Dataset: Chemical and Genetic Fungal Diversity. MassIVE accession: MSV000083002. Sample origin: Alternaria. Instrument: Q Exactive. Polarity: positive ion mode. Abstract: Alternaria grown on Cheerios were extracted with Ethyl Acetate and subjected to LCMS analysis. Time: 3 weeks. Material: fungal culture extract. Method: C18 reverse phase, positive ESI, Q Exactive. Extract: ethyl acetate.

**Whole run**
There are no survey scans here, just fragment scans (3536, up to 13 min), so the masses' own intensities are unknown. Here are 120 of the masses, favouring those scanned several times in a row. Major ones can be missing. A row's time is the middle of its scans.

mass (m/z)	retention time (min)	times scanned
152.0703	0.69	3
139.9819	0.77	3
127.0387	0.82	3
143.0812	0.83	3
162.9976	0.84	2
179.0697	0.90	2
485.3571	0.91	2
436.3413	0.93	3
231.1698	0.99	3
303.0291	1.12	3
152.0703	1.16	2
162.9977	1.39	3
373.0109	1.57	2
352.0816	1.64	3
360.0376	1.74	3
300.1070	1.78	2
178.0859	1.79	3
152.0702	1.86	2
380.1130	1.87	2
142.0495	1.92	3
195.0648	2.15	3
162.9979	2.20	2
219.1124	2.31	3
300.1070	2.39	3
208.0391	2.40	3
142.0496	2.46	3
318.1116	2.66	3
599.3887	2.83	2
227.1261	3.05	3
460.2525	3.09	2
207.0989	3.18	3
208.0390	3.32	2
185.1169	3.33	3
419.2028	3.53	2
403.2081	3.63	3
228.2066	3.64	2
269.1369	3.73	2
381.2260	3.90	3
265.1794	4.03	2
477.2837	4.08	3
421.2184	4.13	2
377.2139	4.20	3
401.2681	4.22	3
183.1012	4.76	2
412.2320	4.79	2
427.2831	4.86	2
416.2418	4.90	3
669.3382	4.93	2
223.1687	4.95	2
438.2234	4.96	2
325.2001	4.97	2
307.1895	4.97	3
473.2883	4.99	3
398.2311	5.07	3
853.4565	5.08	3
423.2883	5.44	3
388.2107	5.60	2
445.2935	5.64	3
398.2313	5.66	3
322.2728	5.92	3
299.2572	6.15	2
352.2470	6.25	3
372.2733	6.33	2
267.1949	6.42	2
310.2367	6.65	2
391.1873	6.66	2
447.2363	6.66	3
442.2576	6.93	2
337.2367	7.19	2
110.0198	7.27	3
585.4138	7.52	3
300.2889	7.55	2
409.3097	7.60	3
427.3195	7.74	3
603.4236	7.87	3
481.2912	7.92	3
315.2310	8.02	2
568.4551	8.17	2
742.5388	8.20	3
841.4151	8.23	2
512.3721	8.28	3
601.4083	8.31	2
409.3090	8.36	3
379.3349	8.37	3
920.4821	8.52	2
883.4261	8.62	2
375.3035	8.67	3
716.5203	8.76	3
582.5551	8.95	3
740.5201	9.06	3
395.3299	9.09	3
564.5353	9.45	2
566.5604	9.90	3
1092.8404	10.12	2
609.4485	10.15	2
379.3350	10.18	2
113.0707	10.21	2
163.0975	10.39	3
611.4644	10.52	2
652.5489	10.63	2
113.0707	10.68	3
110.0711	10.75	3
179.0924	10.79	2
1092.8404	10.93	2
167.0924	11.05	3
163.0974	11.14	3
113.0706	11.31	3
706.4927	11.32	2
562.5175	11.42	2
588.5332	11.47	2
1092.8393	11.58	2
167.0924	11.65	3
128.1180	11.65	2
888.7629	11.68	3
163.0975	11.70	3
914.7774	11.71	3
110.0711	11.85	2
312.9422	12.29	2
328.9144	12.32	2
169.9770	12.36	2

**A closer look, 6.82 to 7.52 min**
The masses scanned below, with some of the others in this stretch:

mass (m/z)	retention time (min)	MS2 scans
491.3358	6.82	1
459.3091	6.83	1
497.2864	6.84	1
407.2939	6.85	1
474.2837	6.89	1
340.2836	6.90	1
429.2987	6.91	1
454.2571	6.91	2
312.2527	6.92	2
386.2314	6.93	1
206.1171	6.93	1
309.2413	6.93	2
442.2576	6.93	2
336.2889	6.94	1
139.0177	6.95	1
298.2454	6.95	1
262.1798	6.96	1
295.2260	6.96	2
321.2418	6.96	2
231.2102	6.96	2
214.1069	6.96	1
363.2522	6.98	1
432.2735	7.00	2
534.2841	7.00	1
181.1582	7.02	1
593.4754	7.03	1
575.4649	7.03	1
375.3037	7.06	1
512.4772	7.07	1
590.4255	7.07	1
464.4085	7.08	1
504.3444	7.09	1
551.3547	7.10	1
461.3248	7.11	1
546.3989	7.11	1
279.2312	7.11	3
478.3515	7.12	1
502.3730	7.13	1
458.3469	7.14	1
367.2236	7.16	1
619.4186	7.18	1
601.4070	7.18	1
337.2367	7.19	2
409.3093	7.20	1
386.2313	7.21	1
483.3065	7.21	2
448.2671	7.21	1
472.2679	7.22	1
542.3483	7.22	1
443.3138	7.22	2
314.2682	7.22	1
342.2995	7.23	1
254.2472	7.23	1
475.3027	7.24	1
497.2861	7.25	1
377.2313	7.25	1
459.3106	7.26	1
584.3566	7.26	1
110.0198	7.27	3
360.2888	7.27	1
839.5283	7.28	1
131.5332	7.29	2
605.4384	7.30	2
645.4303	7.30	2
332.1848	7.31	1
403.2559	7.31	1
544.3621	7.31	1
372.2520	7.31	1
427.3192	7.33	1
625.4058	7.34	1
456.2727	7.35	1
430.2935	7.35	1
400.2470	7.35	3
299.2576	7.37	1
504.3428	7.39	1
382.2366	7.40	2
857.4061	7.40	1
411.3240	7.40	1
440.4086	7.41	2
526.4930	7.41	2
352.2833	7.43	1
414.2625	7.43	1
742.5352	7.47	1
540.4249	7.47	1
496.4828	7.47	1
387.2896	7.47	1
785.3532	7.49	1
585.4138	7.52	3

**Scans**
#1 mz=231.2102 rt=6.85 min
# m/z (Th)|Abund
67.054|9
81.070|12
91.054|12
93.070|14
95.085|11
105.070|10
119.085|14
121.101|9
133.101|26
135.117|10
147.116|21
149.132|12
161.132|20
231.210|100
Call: Ion formula C17H27+; adduct and structure open. Estimated probability 1.00.
Peak formulas, by exact mass:
m/z 67.054 C5H7+ (C12H20 lost)
m/z 81.070 C6H9+ (C11H18 lost)
m/z 91.054 C7H7+ (C10H20 lost)
m/z 93.070 C7H9+ (C10H18 lost)
m/z 95.085 C7H11+ (C10H16 lost)
m/z 105.070 C8H9+ (C9H18 lost)
m/z 119.085 C9H11+ (C8H16 lost)
m/z 135.117 C10H15+ (C7H12 lost)
m/z 147.116 C11H15+ (C6H12 lost)
m/z 149.132 C11H17+ (C6H10 lost)
m/z 161.132 C12H17+ (C5H10 lost)
m/z 231.210 C17H27+ precursor

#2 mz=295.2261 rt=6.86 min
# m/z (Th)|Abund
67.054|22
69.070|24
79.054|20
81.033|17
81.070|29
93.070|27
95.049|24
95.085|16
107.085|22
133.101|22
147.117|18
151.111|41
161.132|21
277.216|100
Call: Ion formula C18H31O3+; adduct and structure open. Estimated probability 1.00. Likely class: Fatty Acyls.
Peak formulas, by exact mass:
m/z 67.054 C5H7+
m/z 69.070 C5H9+
m/z 79.054 C6H7+
m/z 81.033 C5H5O+
m/z 81.070 C6H9+
m/z 93.070 C7H9+
m/z 95.049 C6H7O+
m/z 95.085 C7H11+
m/z 107.085 C8H11+ (C10H20O3 lost)
m/z 147.117 C11H15+ (C7H16O3 lost)
m/z 151.111 C10H15O+ (C8H16O2 lost)
m/z 161.132 C12H17+ (C6H14O3 lost)
m/z 277.216 C18H29O2+ (H2O lost)

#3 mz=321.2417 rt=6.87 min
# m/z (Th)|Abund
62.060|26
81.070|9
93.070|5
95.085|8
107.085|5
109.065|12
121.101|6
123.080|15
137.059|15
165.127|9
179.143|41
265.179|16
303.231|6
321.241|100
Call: A weak lead: FA 20:4;O, C20H32O3, [M+H]+. Estimated probability 0.50.
Peak formulas, by exact mass:
m/z 81.070 C6H9+
m/z 93.070 C7H9+
m/z 95.085 C7H11+
m/z 107.085 C8H11+
m/z 109.065 C7H9O+
m/z 123.080 C8H11O+ (C12H22O2 lost)
m/z 137.059 C8H9O2+ (C12H24O lost)
m/z 165.127 C11H17O+ (C9H16O2 lost)
m/z 179.143 C12H19O+ (C8H14O2 lost)
m/z 265.179 C16H25O3+ (C4H8 lost)
m/z 303.231 C20H31O2+ (H2O lost)
m/z 321.241 C20H33O3+ precursor

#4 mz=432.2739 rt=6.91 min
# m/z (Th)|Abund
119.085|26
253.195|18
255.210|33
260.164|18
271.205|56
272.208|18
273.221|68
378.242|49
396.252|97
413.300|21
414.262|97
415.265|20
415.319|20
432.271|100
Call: C25H38NO5+; most likely C25H37NO5 as [M+H]+. No structure assigned. Estimated probability 0.83.
Peak formulas, by exact mass:
m/z 119.085 C9H11+
m/z 253.195 C19H25+ (C6H13NO5 lost)
m/z 255.210 C19H27+ (C6H11NO5 lost)
m/z 260.164 C16H22NO2+ (C9H16O3 lost)
m/z 271.205 C19H27O+ (C6H11NO4 lost)
m/z 273.221 C19H29O+ (C6H9NO4 lost)
m/z 378.242 C25H32NO2+ (3 H2O lost)
m/z 396.252 C25H34NO3+ (2 H2O lost)
m/z 414.262 C25H36NO4+ (H2O lost)
m/z 432.271 C25H38NO5+ precursor

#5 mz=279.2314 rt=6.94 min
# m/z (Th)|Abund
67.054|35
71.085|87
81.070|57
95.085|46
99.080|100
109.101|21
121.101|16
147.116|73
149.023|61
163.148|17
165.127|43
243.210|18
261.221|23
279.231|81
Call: Ion formula C18H31O2+; adduct and structure open. Estimated probability 1.00. Likely class: Fatty Acyls.
Peak formulas, by exact mass:
m/z 67.054 C5H7+
m/z 71.085 C5H11+
m/z 81.070 C6H9+ (C12H22O2 lost)
m/z 95.085 C7H11+ (C11H20O2 lost)
m/z 99.080 C6H11O+ (C12H20O lost)
m/z 109.101 C8H13+ (C10H18O2 lost)
m/z 147.116 C11H15+ (C7H16O2 lost)
m/z 163.148 C12H19+ (C6H12O2 lost)
m/z 165.127 C11H17O+ (C7H14O lost)
m/z 243.210 C18H27+ (2 H2O lost)
m/z 261.221 C18H29O+ (H2O lost)
m/z 279.231 C18H31O2+ precursor

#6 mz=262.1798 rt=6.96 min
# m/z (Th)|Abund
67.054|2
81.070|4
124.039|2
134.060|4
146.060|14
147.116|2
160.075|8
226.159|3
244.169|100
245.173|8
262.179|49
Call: C16H24NO2+; most likely C16H23NO2 as [M+H]+. No structure assigned. Estimated probability 0.80.
Peak formulas, by exact mass:
m/z 81.070 C6H9+ (C10H15NO2 lost)
m/z 146.060 C9H8NO+ (C7H16O lost)
m/z 160.075 C10H10NO+ (C6H14O lost)
m/z 244.169 C16H22NO+ (H2O lost)
m/z 262.179 C16H24NO2+ precursor

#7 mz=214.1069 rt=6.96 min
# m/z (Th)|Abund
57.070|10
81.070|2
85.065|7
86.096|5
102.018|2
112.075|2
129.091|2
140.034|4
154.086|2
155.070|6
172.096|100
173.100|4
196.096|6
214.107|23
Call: Ion formula C10H16NO4+; adduct and structure open. Estimated probability 1.00.
Peak formulas, by exact mass:
m/z 57.070 C4H9+ (C6H7NO4 lost)
m/z 85.065 C5H9O+ (C5H7NO3 lost)
m/z 86.096 C5H12N+ (C5H4O4 lost)
m/z 155.070 C8H11O3+ (C2H5NO lost)
m/z 172.096 C8H14NO3+ (C2H2O lost)
m/z 196.096 C10H14NO3+ (H2O lost)
m/z 214.107 C10H16NO4+ precursor

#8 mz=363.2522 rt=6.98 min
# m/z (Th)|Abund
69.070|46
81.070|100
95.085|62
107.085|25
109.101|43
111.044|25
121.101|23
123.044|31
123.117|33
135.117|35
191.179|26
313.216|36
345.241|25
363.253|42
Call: Ion formula C22H35O4+; adduct and structure open. Estimated probability 1.00.
Peak formulas, by exact mass:
m/z 69.070 C5H9+
m/z 81.070 C6H9+
m/z 95.085 C7H11+
m/z 107.085 C8H11+
m/z 109.101 C8H13+
m/z 111.044 C6H7O2+
m/z 123.044 C7H7O2+
m/z 123.117 C9H15+
m/z 135.117 C10H15+
m/z 191.179 C14H23+ (C8H12O4 lost)
m/z 313.216 C21H29O2+
m/z 345.241 C22H33O3+ (H2O lost)
m/z 363.253 C22H35O4+ precursor

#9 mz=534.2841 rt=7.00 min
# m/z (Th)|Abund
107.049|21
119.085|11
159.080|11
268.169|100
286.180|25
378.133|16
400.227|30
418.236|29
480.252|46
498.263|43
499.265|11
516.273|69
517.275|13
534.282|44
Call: C32H40NO6+; most likely C32H39NO6 as [M+H]+. No structure assigned. Estimated probability 0.80.
Peak formulas, by exact mass:
m/z 107.049 C7H7O+
m/z 119.085 C9H11+
m/z 159.080 C11H11O+
m/z 268.169 C18H22NO+
m/z 286.180 C18H24NO2+
m/z 378.133 C22H20NO5+ (C10H20O lost)
m/z 400.227 C27H30NO2+ (C5H10O4 lost)
m/z 418.236 C27H32NO3+ (C5H8O3 lost)
m/z 480.252 C32H34NO3+ (3 H2O lost)
m/z 498.263 C32H36NO4+ (2 H2O lost)
m/z 516.273 C32H38NO5+ (H2O lost)
m/z 534.282 C32H40NO6+ precursor

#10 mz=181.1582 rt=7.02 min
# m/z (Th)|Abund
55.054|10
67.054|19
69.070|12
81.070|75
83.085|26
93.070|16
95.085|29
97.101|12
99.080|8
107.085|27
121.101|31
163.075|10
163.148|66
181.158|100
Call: Ion formula C12H21O+; adduct and structure open. Estimated probability 1.00.
Peak formulas, by exact mass:
m/z 55.054 C4H7+ (C8H14O lost)
m/z 67.054 C5H7+ (C7H14O lost)
m/z 69.070 C5H9+ (C7H12O lost)
m/z 81.070 C6H9+ (C6H12O lost)
m/z 83.085 C6H11+ (C6H10O lost)
m/z 93.070 C7H9+ (C5H12O lost)
m/z 95.085 C7H11+ (C5H10O lost)
m/z 97.101 C7H13+ (C5H8O lost)
m/z 99.080 C6H11O+ (C6H10 lost)
m/z 107.085 C8H11+ (C4H10O lost)
m/z 163.148 C12H19+ (H2O lost)
m/z 181.158 C12H21O+ precursor

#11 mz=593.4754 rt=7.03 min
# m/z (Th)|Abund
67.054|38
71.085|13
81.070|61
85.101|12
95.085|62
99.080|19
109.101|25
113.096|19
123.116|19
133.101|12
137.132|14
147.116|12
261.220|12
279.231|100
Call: Ion formula C36H65O6+; adduct and structure open. Estimated probability 0.99.
Peak formulas, by exact mass:
m/z 67.054 C5H7+
m/z 71.085 C5H11+
m/z 81.070 C6H9+
m/z 85.101 C6H13+
m/z 95.085 C7H11+
m/z 99.080 C6H11O+
m/z 109.101 C8H13+
m/z 113.096 C7H13O+
m/z 123.116 C9H15+
m/z 137.132 C10H17+
m/z 147.116 C11H15+
m/z 261.220 C18H29O+
m/z 279.231 C18H31O2+

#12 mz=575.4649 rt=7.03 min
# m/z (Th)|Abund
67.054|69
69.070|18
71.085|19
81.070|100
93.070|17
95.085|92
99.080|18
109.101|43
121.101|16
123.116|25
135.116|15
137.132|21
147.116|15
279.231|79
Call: Ion formula C36H63O5+; adduct and structure open. Another ion of the same compound would help confirm this. Estimated probability 0.96.
Peak formulas, by exact mass:
m/z 67.054 C5H7+
m/z 69.070 C5H9+
m/z 71.085 C5H11+
m/z 81.070 C6H9+
m/z 93.070 C7H9+
m/z 95.085 C7H11+
m/z 99.080 C6H11O+
m/z 109.101 C8H13+
m/z 123.116 C9H15+
m/z 135.116 C10H15+
m/z 137.132 C10H17+
m/z 147.116 C11H15+
m/z 279.231 C18H31O2+

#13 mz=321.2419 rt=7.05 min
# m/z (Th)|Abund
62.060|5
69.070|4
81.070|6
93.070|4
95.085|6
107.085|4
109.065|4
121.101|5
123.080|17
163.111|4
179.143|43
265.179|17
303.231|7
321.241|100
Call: A weak lead: FA 20:4;O, C20H32O3, [M+H]+. Estimated probability 0.52.
Peak formulas, by exact mass:
m/z 69.070 C5H9+
m/z 81.070 C6H9+
m/z 93.070 C7H9+
m/z 95.085 C7H11+
m/z 107.085 C8H11+
m/z 109.065 C7H9O+
m/z 123.080 C8H11O+ (C12H22O2 lost)
m/z 163.111 C11H15O+ (C9H18O2 lost)
m/z 179.143 C12H19O+ (C8H14O2 lost)
m/z 265.179 C16H25O3+ (C4H8 lost)
m/z 303.231 C20H31O2+ (H2O lost)
m/z 321.241 C20H33O3+ precursor

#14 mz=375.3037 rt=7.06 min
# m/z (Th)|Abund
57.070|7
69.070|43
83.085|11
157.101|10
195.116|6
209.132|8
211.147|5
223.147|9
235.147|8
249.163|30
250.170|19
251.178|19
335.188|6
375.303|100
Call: Ion formula C28H39+; adduct and structure open. Estimated probability 1.00.
Peak formulas, by exact mass:
m/z 57.070 C4H9+
m/z 69.070 C5H9+
m/z 83.085 C6H11+
m/z 157.101 C12H13+
m/z 195.116 C15H15+ (C13H24 lost)
m/z 209.132 C16H17+ (C12H22 lost)
m/z 211.147 C16H19+ (C12H20 lost)
m/z 223.147 C17H19+ (C11H20 lost)
m/z 235.147 C18H19+ (C10H20 lost)
m/z 249.163 C19H21+ (C9H18 lost)
m/z 250.170 C19H22+•
m/z 251.178 C19H23+ (C9H16 lost)
m/z 375.303 C28H39+ precursor

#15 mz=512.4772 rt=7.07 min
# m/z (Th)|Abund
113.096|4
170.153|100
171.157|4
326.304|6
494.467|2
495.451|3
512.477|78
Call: Best ion formula, uncertain: C30H62N3O3+. Estimated probability 0.67.
Peak formulas, by exact mass:
m/z 113.096 C7H13O+
m/z 170.153 C10H20NO+
m/z 326.304 C20H40NO2+ (C10H22N2O lost)
m/z 512.477 C30H62N3O3+ precursor

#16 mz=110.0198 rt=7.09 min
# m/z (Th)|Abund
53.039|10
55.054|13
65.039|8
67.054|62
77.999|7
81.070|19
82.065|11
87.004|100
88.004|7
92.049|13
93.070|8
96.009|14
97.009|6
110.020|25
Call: Reads as inorganic or metal-containing ion. A better scan would help confirm this. Estimated probability 0.89.

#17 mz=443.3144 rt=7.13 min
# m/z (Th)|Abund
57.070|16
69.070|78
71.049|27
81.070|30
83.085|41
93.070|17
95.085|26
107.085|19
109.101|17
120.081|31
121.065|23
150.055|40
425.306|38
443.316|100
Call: Low-mass fragments fit 121.065 C8H9O+, 120.081 C8H10N+, 109.101 C8H13+, 107.085 C8H11+, 95.085 C7H11+, 93.070 C7H9+, 83.085 C6H11+, 81.070 C6H9+, 71.049 C4H7O+, 69.070 C5H9+, 57.070 C4H9+. Possible markers: 120.081 (phenylalanine immonium). Formula: undetermined. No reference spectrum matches.

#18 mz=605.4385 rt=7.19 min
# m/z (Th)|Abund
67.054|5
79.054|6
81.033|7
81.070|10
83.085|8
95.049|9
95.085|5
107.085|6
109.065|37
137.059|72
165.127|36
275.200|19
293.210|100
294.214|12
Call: Low-mass fragments fit 165.127 C11H17O+, 137.059 C8H9O2+, 109.065 C7H9O+, 107.085 C8H11+, 95.085 C7H11+, 95.049 C6H7O+, 83.085 C6H11+, 81.070 C6H9+, 81.033 C5H5O+, 79.054 C6H7+, 67.054 C5H7+. Ranked ion formulas (unconfirmed): C36H61O7+ 0.41. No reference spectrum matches.

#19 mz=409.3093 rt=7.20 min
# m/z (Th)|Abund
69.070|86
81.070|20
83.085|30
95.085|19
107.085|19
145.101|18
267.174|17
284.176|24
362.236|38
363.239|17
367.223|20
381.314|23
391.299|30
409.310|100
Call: Neutral losses: H2O to 391.299, CO to 381.314. Low-mass fragments fit 145.101 C11H13+, 107.085 C8H11+, 95.085 C7H11+, 83.085 C6H11+, 81.070 C6H9+, 69.070 C5H9+. Formula: undetermined. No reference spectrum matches.

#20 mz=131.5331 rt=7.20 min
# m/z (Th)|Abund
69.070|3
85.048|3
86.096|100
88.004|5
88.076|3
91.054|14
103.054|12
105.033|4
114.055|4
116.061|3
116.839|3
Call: Formula: undetermined. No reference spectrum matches.

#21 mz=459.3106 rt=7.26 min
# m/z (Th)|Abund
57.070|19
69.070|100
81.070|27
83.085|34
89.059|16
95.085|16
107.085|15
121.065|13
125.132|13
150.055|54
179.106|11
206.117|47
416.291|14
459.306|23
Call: Best ion formula, uncertain: C28H43O5+. A better scan would help confirm this. Estimated probability 0.82.
Peak formulas, by exact mass:
m/z 57.070 C4H9+
m/z 69.070 C5H9+
m/z 81.070 C6H9+
m/z 83.085 C6H11+
m/z 95.085 C7H11+
m/z 107.085 C8H11+
m/z 121.065 C8H9O+
m/z 125.132 C9H17+
m/z 179.106 C11H15O2+
m/z 416.291 C26H40O4+•
m/z 459.306 C28H43O5+ precursor

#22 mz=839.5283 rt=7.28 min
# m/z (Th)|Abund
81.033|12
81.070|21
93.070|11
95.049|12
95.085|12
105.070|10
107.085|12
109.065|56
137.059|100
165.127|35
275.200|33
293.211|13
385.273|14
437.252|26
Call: Low-mass fragments fit 165.127 C11H17O+, 137.059 C8H9O2+, 109.065 C7H9O+, 107.085 C8H11+, 105.070 C8H9+, 95.085 C7H11+, 95.049 C6H7O+, 93.070 C7H9+, 81.070 C6H9+, 81.033 C5H5O+. Formula: undetermined. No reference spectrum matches.

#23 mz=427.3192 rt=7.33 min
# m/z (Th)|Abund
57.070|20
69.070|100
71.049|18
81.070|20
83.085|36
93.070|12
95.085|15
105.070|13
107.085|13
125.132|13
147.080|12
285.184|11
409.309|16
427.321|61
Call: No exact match. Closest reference: Ergosterol peroxide, CC(C)C(C)C=CC(C)C1CCC2C1(C)CCC1C23C=CC2(CC(O)CCC12C)OO3 ([M+H]+ 429.3363), shifted by -2.0157 (-H2). Formula C28H42O3, [M+H]+. The link is tentative.
Peak formulas, by exact mass:
m/z 57.070 C4H9+
m/z 69.070 C5H9+
m/z 81.070 C6H9+
m/z 83.085 C6H11+
m/z 93.070 C7H9+
m/z 95.085 C7H11+
m/z 105.070 C8H9+
m/z 107.085 C8H11+
m/z 147.080 C10H11O+
m/z 409.309 C28H41O2+ (H2O lost)
m/z 427.321 C28H43O3+ precursor

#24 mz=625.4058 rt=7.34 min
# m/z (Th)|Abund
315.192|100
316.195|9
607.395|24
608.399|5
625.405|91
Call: Best ion formula, uncertain: C36H58NaO7+. Estimated probability 0.69.
Peak formulas, by exact mass:
m/z 315.192 C18H28NaO3+
m/z 607.395 C36H56NaO6+ (H2O lost)
m/z 625.405 C36H58NaO7+ precursor

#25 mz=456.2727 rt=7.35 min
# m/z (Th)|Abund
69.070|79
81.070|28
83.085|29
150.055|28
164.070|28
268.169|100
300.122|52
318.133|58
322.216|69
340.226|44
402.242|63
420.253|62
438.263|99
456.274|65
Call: Ion formula C27H38NO5+; adduct and structure open. Estimated probability 0.99.
Peak formulas, by exact mass:
m/z 69.070 C5H9+
m/z 81.070 C6H9+
m/z 83.085 C6H11+
m/z 150.055 C8H8NO2+
m/z 164.070 C9H10NO2+
m/z 268.169 C18H22NO+ (C9H16O4 lost)
m/z 300.122 C17H18NO4+ (C10H20O lost)
m/z 318.133 C17H20NO5+ (C10H18 lost)
m/z 322.216 C22H28NO+ (C5H10O4 lost)
m/z 340.226 C22H30NO2+ (C5H8O3 lost)
m/z 402.242 C27H32NO2+ (3 H2O lost)
m/z 420.253 C27H34NO3+ (2 H2O lost)
m/z 438.263 C27H36NO4+ (H2O lost)
m/z 456.274 C27H38NO5+ precursor

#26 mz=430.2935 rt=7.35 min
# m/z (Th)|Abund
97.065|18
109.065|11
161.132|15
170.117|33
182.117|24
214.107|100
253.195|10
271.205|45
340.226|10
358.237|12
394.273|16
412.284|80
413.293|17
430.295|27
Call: [M+H]+ of C26H39NO4; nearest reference CCC(C)c1c(O)c(C(=O)C2C3C(C)CC(C)CC3C=CC2C2(C)OC2C)c(O)n1C, or a close isomer.
Peak formulas, by exact mass:
m/z 97.065 C6H9O+
m/z 161.132 C12H17+
m/z 170.117 C9H16NO2+
m/z 182.117 C10H16NO2+
m/z 214.107 C10H16NO4+
m/z 340.226 C22H30NO2+ (C4H10O2 lost)
m/z 358.237 C22H32NO3+ (C4H8O lost)
m/z 394.273 C26H36NO2+ (2 H2O lost)
m/z 412.284 C26H38NO3+ (H2O lost)
m/z 430.295 C26H40NO4+ precursor

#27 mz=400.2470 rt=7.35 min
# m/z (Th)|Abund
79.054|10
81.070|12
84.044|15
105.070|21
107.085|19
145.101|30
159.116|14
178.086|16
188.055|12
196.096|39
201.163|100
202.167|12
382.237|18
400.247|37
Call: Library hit: Altersetin; C24H33NO4; [M+H]+; CC=CC=CC1C=CC2CC(C)CCC2C1(C)C(O)=C1C(=O)C(C(C)O)N=C1O. Could also be CC=CC=CC1C=CC2CC(C)CCC2C1(C)C(=O)c1c(O)[nH]c(C(C)O)c1O. Belongs to Pyrrolines.
Peak formulas, by exact mass:
m/z 79.054 C6H7+
m/z 81.070 C6H9+
m/z 84.044 C4H6NO+
m/z 105.070 C8H9+
m/z 107.085 C8H11+
m/z 145.101 C11H13+
m/z 159.116 C12H15+
m/z 178.086 C10H12NO2+
m/z 196.096 C10H14NO3+
m/z 201.163 C15H21+ (C9H13NO4 lost)
m/z 382.237 C24H32NO3+ (H2O lost)
m/z 400.247 C24H34NO4+ precursor

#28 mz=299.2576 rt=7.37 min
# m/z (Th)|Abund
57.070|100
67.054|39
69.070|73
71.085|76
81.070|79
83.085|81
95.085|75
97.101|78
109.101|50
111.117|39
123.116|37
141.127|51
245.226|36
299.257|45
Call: Ion formula C18H35O3+; adduct and structure open. Estimated probability 1.00. Likely class: Fatty Acyls.
Peak formulas, by exact mass:
m/z 57.070 C4H9+
m/z 67.054 C5H7+
m/z 69.070 C5H9+
m/z 71.085 C5H11+
m/z 81.070 C6H9+
m/z 83.085 C6H11+
m/z 95.085 C7H11+
m/z 97.101 C7H13+
m/z 109.101 C8H13+ (C10H22O3 lost)
m/z 111.117 C8H15+ (C10H20O3 lost)
m/z 123.116 C9H15+ (C9H20O3 lost)
m/z 141.127 C9H17O+ (C9H18O2 lost)
m/z 245.226 C18H29+ (3 H2O lost)
m/z 299.257 C18H35O3+ precursor

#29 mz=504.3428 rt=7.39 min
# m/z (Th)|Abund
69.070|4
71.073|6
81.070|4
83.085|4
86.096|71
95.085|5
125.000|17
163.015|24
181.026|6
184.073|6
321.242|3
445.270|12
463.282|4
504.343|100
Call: Best ion formula, uncertain: C26H51NO6P+. Estimated probability 0.84.
Peak formulas, by exact mass:
m/z 69.070 C5H9+
m/z 81.070 C6H9+
m/z 83.085 C6H11+
m/z 86.096 C5H12N+
m/z 95.085 C7H11+
m/z 125.000 C2H6O4P+
m/z 163.015 C5H8O4P+
m/z 181.026 C5H10O5P+
m/z 184.073 C5H15NO4P+
m/z 321.242 C20H33O3+
m/z 445.270 C23H42O6P+ (C3H9N lost)
m/z 504.343 C26H51NO6P+ precursor

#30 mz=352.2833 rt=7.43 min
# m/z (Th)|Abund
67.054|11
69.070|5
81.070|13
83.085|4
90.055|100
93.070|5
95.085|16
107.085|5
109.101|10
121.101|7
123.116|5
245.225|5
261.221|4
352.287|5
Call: C21H37NO3, seen as [M+H]+: FA 18:2 amide of alanine. Class: N-acyl amide.
Peak formulas, by exact mass:
m/z 67.054 C5H7+
m/z 69.070 C5H9+
m/z 81.070 C6H9+
m/z 83.085 C6H11+
m/z 90.055 C3H8NO2+
m/z 93.070 C7H9+
m/z 95.085 C7H11+
m/z 107.085 C8H11+
m/z 109.101 C8H13+
m/z 123.116 C9H15+
m/z 245.225 C18H29+ (C3H9NO3 lost)
m/z 352.287 C21H38NO3+ precursor

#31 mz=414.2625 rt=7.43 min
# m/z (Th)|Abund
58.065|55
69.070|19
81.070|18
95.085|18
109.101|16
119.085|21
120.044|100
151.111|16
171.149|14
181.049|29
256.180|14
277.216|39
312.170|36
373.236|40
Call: Ion formula C25H36NO4+; adduct and structure open. Estimated probability 1.00.
Peak formulas, by exact mass:
m/z 58.065 C3H8N+
m/z 69.070 C5H9+
m/z 81.070 C6H9+
m/z 95.085 C7H11+
m/z 109.101 C8H13+
m/z 119.085 C9H11+
m/z 120.044 C7H6NO+
m/z 151.111 C10H15O+
m/z 181.049 C9H9O4+
m/z 277.216 C18H29O2+ (C7H7NO2 lost)
m/z 373.236 C23H33O4+ (C2H3N lost)

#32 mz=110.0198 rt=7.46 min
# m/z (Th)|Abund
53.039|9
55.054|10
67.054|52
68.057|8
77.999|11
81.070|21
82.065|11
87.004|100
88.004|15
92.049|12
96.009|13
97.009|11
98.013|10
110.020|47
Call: Reads as inorganic or metal-containing ion. A better scan would help confirm this. Estimated probability 0.89.

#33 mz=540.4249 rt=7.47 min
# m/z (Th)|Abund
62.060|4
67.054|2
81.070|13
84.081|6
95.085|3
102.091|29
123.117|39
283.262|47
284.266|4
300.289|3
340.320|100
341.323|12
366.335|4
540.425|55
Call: Ion formula C31H58NO6+; adduct and structure open. Estimated probability 0.99. Likely class: Fatty Acyls.
Peak formulas, by exact mass:
m/z 62.060 C2H8NO+
m/z 81.070 C6H9+
m/z 84.081 C5H10N+
m/z 102.091 C5H12NO+
m/z 123.117 C9H15+
m/z 283.262 C18H35O2+
m/z 340.320 C21H42NO2+
m/z 366.335 C23H44NO2+ (C8H14O4 lost)
m/z 540.425 C31H58NO6+ precursor

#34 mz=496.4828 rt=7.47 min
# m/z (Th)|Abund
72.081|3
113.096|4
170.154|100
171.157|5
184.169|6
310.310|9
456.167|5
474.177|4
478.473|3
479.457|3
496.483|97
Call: C30H62N3O2+; most likely C30H61N3O2 as [M+H]+. No structure assigned. Estimated probability 0.92.
Peak formulas, by exact mass:
m/z 113.096 C7H13O+
m/z 170.154 C10H20NO+
m/z 184.169 C11H22NO+
m/z 310.310 C20H40NO+ (C10H22N2O lost)
m/z 496.483 C30H62N3O2+ precursor
Structure candidates for C30H61N3O2 [M+H]+, most likely first:
CCCCCCCCCCCCCCCC(=O)NCCCCNCCCNC(=O)CCCCCC (in silico) (11%)
not listed (89%)

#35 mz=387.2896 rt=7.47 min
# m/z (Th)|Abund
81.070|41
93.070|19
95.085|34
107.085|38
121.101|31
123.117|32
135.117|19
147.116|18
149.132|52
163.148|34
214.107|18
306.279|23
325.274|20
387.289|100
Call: Ion formula C25H39O3+; adduct and structure open. Estimated probability 1.00.
Peak formulas, by exact mass:
m/z 81.070 C6H9+
m/z 93.070 C7H9+
m/z 95.085 C7H11+
m/z 107.085 C8H11+
m/z 123.117 C9H15+
m/z 135.117 C10H15+
m/z 147.116 C11H15+
m/z 149.132 C11H17+
m/z 163.148 C12H19+
m/z 387.289 C25H39O3+ precursor

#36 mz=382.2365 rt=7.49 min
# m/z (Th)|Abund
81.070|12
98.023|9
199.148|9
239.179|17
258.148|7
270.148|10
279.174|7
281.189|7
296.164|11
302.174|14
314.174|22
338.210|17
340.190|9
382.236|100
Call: Ion formula C24H32NO3+; adduct and structure open. Estimated probability 1.00.
Peak formulas, by exact mass:
m/z 81.070 C6H9+
m/z 98.023 C4H4NO2+
m/z 199.148 C15H19+ (C9H13NO3 lost)
m/z 239.179 C18H23+ (C6H9NO3 lost)
m/z 258.148 C16H20NO2+ (C8H12O lost)
m/z 270.148 C17H20NO2+ (C7H12O lost)
m/z 279.174 C20H23O+ (C4H9NO2 lost)
m/z 281.189 C20H25O+ (C4H7NO2 lost)
m/z 296.164 C19H22NO2+ (C5H10O lost)
m/z 302.174 C18H24NO3+ (C6H8 lost)
m/z 314.174 C19H24NO3+ (C5H8 lost)
m/z 338.210 C22H28NO2+ (C2H4O lost)
m/z 340.190 C21H26NO3+ (C3H6 lost)
m/z 382.236 C24H32NO3+ precursor

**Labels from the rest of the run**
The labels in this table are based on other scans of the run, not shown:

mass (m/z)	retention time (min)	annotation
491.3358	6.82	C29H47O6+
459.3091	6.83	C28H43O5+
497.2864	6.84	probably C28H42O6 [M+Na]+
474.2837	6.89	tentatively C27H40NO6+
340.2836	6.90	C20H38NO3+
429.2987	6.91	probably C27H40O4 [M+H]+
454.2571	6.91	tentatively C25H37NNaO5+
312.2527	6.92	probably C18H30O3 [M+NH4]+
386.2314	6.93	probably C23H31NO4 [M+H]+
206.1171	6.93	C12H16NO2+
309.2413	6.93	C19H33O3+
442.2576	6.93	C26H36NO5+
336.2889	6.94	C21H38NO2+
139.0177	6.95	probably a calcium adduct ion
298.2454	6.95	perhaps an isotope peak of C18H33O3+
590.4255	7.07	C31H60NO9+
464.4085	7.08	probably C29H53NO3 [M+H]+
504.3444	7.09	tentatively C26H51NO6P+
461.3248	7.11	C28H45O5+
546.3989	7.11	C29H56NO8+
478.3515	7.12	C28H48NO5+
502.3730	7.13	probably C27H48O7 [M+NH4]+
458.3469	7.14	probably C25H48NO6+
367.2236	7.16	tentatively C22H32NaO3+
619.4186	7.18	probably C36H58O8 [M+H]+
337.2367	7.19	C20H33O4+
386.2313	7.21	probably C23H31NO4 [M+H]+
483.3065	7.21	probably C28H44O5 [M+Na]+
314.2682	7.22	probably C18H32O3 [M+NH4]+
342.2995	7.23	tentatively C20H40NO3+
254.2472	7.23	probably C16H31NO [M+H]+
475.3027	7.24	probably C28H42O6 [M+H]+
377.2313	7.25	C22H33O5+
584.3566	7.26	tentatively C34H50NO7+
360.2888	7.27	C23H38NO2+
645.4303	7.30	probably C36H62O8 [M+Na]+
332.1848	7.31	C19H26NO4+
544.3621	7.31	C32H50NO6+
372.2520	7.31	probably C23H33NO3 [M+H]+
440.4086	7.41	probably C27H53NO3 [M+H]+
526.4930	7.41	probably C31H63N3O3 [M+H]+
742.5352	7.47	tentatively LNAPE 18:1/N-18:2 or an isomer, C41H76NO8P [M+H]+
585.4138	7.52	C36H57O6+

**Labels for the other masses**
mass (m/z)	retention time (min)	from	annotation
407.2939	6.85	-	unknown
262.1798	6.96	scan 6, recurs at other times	probably C16H23NO2 [M+H]+ (perhaps background, or a peak's tail)
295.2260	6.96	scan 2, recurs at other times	C18H31O3+ (perhaps background, or a peak's tail)
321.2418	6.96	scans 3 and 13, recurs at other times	tentatively FA 20:4;O, C20H32O3 [M+H]+ (perhaps background, or a peak's tail)
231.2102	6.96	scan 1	C17H27+
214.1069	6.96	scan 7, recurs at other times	C10H16NO4+ (perhaps background, or a peak's tail)
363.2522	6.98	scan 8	C22H35O4+
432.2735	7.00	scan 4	probably C25H37NO5 [M+H]+
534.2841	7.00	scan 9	probably C32H39NO6 [M+H]+
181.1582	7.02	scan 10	C12H21O+
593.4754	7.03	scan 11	C36H65O6+
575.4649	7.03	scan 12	probably C36H63O5+
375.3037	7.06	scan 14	C28H39+
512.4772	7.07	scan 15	tentatively C30H62N3O3+
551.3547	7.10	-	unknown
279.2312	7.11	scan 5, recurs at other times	C18H31O2+ (perhaps background, or a peak's tail)
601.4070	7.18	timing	probably [M+H-H2O]+ of the molecule that gives 619.4186 (C36H58O8)
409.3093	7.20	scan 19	unknown
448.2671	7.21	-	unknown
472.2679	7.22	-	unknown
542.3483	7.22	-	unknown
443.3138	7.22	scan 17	unknown
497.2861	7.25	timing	probably [M+Na]+ of the molecule that gives 475.3027 (C28H42O6)
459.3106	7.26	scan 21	tentatively C28H43O5+
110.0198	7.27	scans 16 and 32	probably an inorganic or metal-containing ion
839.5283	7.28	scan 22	unknown
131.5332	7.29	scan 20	unknown
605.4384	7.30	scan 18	unknown
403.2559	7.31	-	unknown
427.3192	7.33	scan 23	probably C28H42O3 [M+H]+
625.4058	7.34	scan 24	tentatively C36H58NaO7+
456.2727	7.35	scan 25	C27H38NO5+
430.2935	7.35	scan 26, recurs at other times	tentatively CCC(C)c1c(O)c(C(=O)C2C3C(C)CC(C)CC3C=CC2C2(C)OC2C)c(O)n1C or an isomer, C26H39NO4 [M+H]+ (perhaps background, or a peak's tail)
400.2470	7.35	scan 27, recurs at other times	putatively Altersetin or an isomer, C24H33NO4 [M+H]+ (perhaps background, or a peak's tail)
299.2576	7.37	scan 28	C18H35O3+
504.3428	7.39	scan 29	tentatively C26H51NO6P+
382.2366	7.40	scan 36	C24H32NO3+
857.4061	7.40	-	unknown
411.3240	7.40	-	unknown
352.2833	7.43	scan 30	putatively FA 18:2 amide of alanine, C21H37NO3 [M+H]+
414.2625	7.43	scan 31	C25H36NO4+
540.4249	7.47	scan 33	C31H58NO6+
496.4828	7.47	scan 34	probably C30H61N3O2 [M+H]+
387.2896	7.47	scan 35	C25H39O3+
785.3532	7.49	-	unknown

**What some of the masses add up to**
- At 7.18 min, 2 masses probably come from one molecule, C36H58O8: 619.4186 [M+H]+ and 601.4070 [M+H-H2O]+.
- At 7.24 min, 2 masses probably come from one molecule, C28H42O6: 475.3027 [M+H]+ and 497.2861 [M+Na]+.